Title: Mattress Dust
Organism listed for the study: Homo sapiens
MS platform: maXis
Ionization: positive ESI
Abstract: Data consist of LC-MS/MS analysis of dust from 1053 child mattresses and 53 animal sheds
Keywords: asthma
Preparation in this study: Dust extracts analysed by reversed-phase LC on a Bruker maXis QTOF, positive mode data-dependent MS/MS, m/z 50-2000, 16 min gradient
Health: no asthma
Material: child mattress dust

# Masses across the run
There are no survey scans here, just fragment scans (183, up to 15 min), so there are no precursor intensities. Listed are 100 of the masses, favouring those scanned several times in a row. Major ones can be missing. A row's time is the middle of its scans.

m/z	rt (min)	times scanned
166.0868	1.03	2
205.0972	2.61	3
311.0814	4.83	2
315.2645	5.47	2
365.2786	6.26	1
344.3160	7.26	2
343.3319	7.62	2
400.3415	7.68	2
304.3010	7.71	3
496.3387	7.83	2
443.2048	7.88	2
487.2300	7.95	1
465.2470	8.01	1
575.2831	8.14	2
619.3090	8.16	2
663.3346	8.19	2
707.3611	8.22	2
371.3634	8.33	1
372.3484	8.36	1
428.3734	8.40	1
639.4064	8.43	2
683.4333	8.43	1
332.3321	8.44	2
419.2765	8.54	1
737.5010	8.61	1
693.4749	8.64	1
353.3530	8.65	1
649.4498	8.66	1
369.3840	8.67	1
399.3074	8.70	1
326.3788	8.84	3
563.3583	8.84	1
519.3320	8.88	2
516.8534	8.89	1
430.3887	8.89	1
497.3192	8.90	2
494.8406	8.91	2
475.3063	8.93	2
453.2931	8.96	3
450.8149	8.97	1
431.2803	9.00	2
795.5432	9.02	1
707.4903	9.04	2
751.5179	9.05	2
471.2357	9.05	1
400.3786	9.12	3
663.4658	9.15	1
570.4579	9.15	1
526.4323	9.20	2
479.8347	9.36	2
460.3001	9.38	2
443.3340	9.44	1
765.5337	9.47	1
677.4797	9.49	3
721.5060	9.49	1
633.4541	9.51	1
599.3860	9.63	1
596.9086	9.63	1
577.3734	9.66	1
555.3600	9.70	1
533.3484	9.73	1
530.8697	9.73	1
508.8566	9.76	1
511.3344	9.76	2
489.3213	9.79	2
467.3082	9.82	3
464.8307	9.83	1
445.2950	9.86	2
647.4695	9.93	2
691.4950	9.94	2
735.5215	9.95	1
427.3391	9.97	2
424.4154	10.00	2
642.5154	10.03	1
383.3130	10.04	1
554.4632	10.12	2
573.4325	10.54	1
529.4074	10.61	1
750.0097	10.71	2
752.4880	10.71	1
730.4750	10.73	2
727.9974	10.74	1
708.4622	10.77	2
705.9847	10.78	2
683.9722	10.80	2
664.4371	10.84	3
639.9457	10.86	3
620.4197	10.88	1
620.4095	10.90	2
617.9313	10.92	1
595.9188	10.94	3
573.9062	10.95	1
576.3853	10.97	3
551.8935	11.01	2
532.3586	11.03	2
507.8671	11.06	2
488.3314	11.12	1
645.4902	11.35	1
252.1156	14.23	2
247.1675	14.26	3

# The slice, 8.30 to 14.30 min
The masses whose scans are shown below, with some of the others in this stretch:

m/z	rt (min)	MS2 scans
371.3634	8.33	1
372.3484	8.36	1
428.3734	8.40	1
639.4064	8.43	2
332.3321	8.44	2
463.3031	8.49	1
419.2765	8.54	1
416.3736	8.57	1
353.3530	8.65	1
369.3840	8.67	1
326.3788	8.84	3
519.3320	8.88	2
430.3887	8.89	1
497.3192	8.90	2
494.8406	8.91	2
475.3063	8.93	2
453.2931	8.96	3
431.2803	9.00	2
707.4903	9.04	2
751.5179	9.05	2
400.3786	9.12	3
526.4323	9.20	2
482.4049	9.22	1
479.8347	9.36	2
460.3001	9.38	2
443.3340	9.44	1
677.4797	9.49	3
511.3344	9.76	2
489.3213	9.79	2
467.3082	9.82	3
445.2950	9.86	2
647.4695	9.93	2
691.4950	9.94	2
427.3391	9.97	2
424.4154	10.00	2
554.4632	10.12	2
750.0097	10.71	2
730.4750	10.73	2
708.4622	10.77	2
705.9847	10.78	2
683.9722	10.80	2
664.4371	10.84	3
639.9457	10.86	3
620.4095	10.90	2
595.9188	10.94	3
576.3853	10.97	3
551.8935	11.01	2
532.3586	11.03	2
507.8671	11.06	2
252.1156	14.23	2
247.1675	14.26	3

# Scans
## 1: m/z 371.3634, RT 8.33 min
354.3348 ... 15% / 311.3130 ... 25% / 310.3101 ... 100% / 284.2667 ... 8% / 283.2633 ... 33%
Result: C22H47N2O2+; most likely C22H46N2O2 as [M+H]+. No structure assigned.
Peaks: m/z 283.2633 C18H35O2+ loss of C4H12N2; m/z 310.3101 C20H40NO+ loss of C2H7NO; m/z 354.3348 C22H44NO2+ loss of NH3

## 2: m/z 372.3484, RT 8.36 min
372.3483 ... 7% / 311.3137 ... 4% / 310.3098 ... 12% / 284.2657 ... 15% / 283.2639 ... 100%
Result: C22H46NO3+; most likely C22H45NO3 as [M+H]+. No structure assigned.
Peaks: m/z 283.2639 C18H35O2+ loss of C4H11NO; m/z 310.3098 C20H40NO+ loss of C2H6O2; m/z 372.3483 precursor
Candidates for C22H46NO3 [M]+, with the chance of each: 2-hexadecanoyloxyethyl-(2-hydroxyethyl)-dimethylazanium, CCCCCCCCCCCCCCCC(=O)OCC[N+](C)(C)CCO: 11%; other: 89%

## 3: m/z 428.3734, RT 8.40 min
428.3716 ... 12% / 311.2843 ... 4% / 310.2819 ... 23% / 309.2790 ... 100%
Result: Tentatively CCCCCCCCC=CCCCCCCCC(=O)OCC[N+](C)(CCO)CCO or a related isomer (C25H50NO4, [M]+).
Peaks: m/z 309.2790 C20H37O2+; m/z 428.3716 precursor

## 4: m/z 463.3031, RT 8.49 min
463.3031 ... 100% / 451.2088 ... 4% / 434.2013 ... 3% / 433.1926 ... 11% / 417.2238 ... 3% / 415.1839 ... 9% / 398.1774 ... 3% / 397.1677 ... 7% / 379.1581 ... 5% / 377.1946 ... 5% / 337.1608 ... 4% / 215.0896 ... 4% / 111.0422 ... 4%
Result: The ion is C25H44NaO6+. This ion alone may not settle the call.

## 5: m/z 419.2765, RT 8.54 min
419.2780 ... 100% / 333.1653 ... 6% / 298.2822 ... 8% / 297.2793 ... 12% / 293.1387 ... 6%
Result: Ion formula probably C23H40NaO5+.
Peaks: m/z 293.1387 C14H22NaO5+; m/z 297.2793 C19H37O2+; m/z 333.1653 C17H26NaO5+ loss of C6H14; m/z 419.2780 precursor

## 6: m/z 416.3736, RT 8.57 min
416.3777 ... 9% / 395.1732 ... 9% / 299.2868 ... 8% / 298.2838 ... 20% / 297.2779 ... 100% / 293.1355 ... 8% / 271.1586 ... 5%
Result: Ion formula probably C24H50NO4+.
Peaks: m/z 297.2779 C19H37O2+; m/z 416.3777 precursor
Candidates for C24H50NO4 [M]+, with the chance of each: CCCCCCCCCCCCCCCCC(=O)OCC[N+](C)(CCO)CCO (in silico): 11%; other: 89%

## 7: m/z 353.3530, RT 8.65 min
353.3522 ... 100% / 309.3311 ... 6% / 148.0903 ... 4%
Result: The ion is C22H45N2O+. This scan alone may not settle the call.

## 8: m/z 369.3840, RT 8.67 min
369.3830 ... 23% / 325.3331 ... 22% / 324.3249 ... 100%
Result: Likely Stearamidopropyl dimethylamine, CCCCCCCCCCCCCCCCCC(=O)NCCCN(C)C or a close isomer (C23H48N2O, [M+H]+). Likely class: Fatty Acyls.
Peaks: m/z 324.3249 C21H42NO+ loss of C2H7N; m/z 369.3830 precursor

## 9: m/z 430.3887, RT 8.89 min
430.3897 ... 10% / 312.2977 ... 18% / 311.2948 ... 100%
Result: Tentatively bis(2-hydroxyethyl)-methyl-(2-octadecanoyloxyethyl)azanium, CCCCCCCCCCCCCCCCCC(=O)OCC[N+](C)(CCO)CCO or a related isomer (C25H52NO4, [M]+).
Peaks: m/z 311.2948 C20H39O2+; m/z 430.3897 precursor

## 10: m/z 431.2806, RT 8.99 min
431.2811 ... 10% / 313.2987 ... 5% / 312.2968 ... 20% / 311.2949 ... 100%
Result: Ion formula probably C26H39O5+. This scan alone may not settle the call.

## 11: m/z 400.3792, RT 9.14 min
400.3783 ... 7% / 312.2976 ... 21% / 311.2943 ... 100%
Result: Tentatively 2-hydroxyethyl-dimethyl-(2-octadecanoyloxyethyl)azanium, CCCCCCCCCCCCCCCCCC(=O)OCC[N+](C)(C)CCO or a related isomer (C24H50NO3, [M]+).
Peaks: m/z 311.2943 C20H39O2+ loss of C4H11NO; m/z 400.3783 precursor

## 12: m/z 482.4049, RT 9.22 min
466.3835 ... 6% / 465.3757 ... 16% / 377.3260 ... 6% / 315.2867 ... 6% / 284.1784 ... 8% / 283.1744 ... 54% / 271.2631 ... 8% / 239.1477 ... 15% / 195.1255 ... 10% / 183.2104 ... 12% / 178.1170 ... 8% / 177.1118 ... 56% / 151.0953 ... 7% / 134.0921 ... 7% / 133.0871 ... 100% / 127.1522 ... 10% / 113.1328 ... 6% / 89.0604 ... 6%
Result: C25H56NO7+; most likely C25H52O7 as [M+NH4]+. No structure assigned. Likely class: Organooxygen compounds.
Peaks: m/z 113.1328 C8H17+; m/z 151.0953 C6H15O4+; m/z 183.2104 C13H27+; m/z 239.1477 C10H23O6+; m/z 283.1744 C12H27O7+; m/z 377.3260 C21H45O5+; m/z 465.3757 C25H53O7+ loss of NH3
Candidates for C25H52O7 [M+NH4]+, with the chance of each: CCCCCCCCCCCCCOCCOCCOCCOCCOCCOCCO: 24%; CCCCCCCCCCCC(C)OCCOCCOCCOCCOCCOCCO (in silico): 8%; other: 68%

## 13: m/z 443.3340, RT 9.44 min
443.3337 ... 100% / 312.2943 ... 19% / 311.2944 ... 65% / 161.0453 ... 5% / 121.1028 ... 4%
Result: C23H48NaO6+; most likely C23H48O6 as [M+Na]+. No structure assigned. Likely class: Organooxygen compounds. This ion alone may not settle the call.
Peaks: m/z 121.1028 C9H13+; m/z 311.2944 C20H39O2+; m/z 443.3337 precursor

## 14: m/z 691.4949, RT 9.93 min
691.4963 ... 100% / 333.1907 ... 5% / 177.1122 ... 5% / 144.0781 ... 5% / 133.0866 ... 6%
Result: C35H72NaO11+; most likely C35H72O11 as [M+Na]+. No structure assigned. This ion alone may not settle the call.

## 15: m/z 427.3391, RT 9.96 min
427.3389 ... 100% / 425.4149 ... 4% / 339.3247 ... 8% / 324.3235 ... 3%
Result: Tentatively 2-[2-[2-(2-pentadecoxyethoxy)ethoxy]ethoxy]ethanol, CCCCCCCCCCCCCCCOCCOCCOCCOCCO or a related isomer (C23H48O5, [M+Na]+). Likely class: Organooxygen compounds. This ion alone may not settle the call.
Peaks: m/z 339.3247 C22H43O2+; m/z 427.3389 precursor

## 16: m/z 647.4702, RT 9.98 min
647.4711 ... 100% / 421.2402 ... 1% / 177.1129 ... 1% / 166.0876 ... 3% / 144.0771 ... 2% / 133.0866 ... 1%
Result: C33H68NaO10+; most likely C33H68O10 as [M+Na]+. No structure assigned. This scan alone may not settle the call.
Peaks: m/z 421.2402 C18H38NaO9+; m/z 647.4711 precursor
Candidates for C33H68O10 [M+Na]+, with the chance of each: CCCCCCCCCCCCCCCOCCOCCOCCOCCOCCOCCOCCOCCOCCO: 15%; CCCCCCCCCCCCOCC(C)OCC(C)OCC(C)OCCOCCOCCOCCOCCOCCO: 6%; CCCCCCCCCCCCCOCCOCCOCCOCCOCCOCCOCCOCCOCCOCC: 5%; other: 74%

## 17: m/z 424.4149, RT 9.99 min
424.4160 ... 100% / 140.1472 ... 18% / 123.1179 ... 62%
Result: Ion formula probably C27H54NO2+. This ion alone may not settle the call.
Peaks: m/z 123.1179 C9H15+; m/z 424.4160 precursor

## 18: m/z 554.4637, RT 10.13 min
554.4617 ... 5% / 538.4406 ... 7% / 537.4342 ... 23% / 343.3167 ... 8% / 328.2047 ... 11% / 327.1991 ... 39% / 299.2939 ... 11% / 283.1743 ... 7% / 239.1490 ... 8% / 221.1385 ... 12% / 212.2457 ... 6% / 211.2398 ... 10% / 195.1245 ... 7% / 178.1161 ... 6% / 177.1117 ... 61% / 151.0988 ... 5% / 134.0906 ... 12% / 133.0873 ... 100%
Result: Tentatively CCCCCCCCCCCCCCCOCCOCCOCCOCCOCCOCCOCCO or a related isomer (C29H60O8, [M+NH4]+). Likely class: Organooxygen compounds.
Peaks: m/z 211.2398 C15H31+; m/z 239.1490 C10H23O6+; m/z 283.1743 C12H27O7+; m/z 299.2939 C19H39O2+; m/z 327.1991 C14H31O8+; m/z 537.4342 C29H61O8+ loss of NH3; m/z 554.4617 precursor

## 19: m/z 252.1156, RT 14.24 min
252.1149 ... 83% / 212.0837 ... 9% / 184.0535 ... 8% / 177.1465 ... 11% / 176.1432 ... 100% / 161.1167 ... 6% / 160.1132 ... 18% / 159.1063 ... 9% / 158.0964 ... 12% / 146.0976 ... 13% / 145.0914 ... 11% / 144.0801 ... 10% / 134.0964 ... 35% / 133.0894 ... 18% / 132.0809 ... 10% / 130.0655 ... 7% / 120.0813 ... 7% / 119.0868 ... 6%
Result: Ranked ion formulas (unconfirmed): C12H18N3OS+, score 0.28. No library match.

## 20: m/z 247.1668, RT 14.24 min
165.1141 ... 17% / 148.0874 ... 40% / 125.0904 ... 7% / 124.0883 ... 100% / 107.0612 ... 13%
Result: Ion formula probably C12H19N6+.
Peaks: m/z 107.0612 C6H7N2+; m/z 124.0883 C6H10N3+; m/z 148.0874 C8H10N3+ loss of C4H9N3; m/z 165.1141 C8H13N4+ loss of C4H6N2

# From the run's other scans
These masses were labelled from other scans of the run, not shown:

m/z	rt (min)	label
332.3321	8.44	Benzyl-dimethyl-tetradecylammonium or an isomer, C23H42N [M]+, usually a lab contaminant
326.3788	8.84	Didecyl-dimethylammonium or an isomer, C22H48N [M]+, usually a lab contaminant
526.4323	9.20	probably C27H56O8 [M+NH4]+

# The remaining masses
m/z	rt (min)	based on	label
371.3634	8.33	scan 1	probably C22H46N2O2 [M+H]+
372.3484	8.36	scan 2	probably C22H45NO3 [M+H]+
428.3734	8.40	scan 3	tentatively CCCCCCCCC=CCCCCCCCC(=O)OCC[N+](C)(CCO)CCO or an isomer, C25H50NO4 [M]+, usually a lab contaminant
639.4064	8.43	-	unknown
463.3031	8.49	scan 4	probably C25H44NaO6+
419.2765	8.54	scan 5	tentatively C23H40NaO5+
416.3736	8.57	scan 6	tentatively C24H50NO4+
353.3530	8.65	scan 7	probably C22H45N2O+
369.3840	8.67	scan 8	likely Stearamidopropyl dimethylamine or an isomer, C23H48N2O [M+H]+, usually a lab contaminant
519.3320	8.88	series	probably an ethoxylated polymer, one of a series 44.026 Da apart in neutral mass
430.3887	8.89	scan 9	tentatively bis(2-hydroxyethyl)-methyl-(2-octadecanoyloxyethyl)azanium or an isomer, C25H52NO4 [M]+, usually a lab contaminant
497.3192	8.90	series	probably an ethoxylated polymer, one of a series 44.026 Da apart in neutral mass
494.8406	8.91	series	probably an ethoxylated polymer, one of a series 44.026 Da apart in neutral mass
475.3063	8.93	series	probably an ethoxylated polymer, one of a series 44.026 Da apart in neutral mass
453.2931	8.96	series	probably an ethoxylated polymer, one of a series 44.026 Da apart in neutral mass
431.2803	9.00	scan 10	tentatively C26H39O5+, in a PEG-type series, so probably a contaminant
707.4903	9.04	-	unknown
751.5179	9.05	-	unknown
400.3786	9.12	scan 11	tentatively 2-hydroxyethyl-dimethyl-(2-octadecanoyloxyethyl)azanium or an isomer, C24H50NO3 [M]+, usually a lab contaminant
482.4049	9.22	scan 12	probably C25H52O7 [M+NH4]+
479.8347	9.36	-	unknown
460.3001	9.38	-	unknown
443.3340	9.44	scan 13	probably C23H48O6 [M+Na]+
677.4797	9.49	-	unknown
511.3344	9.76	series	probably an ethoxylated polymer, one of a series 44.026 Da apart in neutral mass
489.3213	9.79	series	probably an ethoxylated polymer, one of a series 44.026 Da apart in neutral mass
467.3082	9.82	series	probably an ethoxylated polymer, one of a series 44.026 Da apart in neutral mass
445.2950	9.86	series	probably an ethoxylated polymer, one of a series 44.026 Da apart in neutral mass
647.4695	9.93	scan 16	probably C33H68O10 [M+Na]+
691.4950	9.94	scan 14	probably C35H72O11 [M+Na]+
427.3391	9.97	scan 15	tentatively 2-[2-[2-(2-pentadecoxyethoxy)ethoxy]ethoxy]ethanol or an isomer, C23H48O5 [M+Na]+, usually a lab contaminant
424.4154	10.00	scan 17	tentatively C27H54NO2+
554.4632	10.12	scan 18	tentatively CCCCCCCCCCCCCCCOCCOCCOCCOCCOCCOCCOCCO or an isomer, C29H60O8 [M+NH4]+, usually a lab contaminant
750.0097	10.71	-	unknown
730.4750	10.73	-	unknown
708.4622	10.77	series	probably an ethoxylated polymer, one of a series 44.026 Da apart in neutral mass
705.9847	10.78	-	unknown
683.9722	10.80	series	probably an ethoxylated polymer, one of a series 44.026 Da apart in neutral mass
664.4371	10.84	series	probably an ethoxylated polymer, one of a series 44.026 Da apart in neutral mass
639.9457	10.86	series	probably an ethoxylated polymer, one of a series 44.026 Da apart in neutral mass
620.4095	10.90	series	probably an ethoxylated polymer, one of a series 44.026 Da apart in neutral mass
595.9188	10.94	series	probably an ethoxylated polymer, one of a series 44.026 Da apart in neutral mass
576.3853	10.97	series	probably an ethoxylated polymer, one of a series 44.026 Da apart in neutral mass
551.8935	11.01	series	probably an ethoxylated polymer, one of a series 44.026 Da apart in neutral mass
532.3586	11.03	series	probably an ethoxylated polymer, one of a series 44.026 Da apart in neutral mass
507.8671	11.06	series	probably an ethoxylated polymer, one of a series 44.026 Da apart in neutral mass
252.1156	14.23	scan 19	unknown
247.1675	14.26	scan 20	tentatively C12H19N6+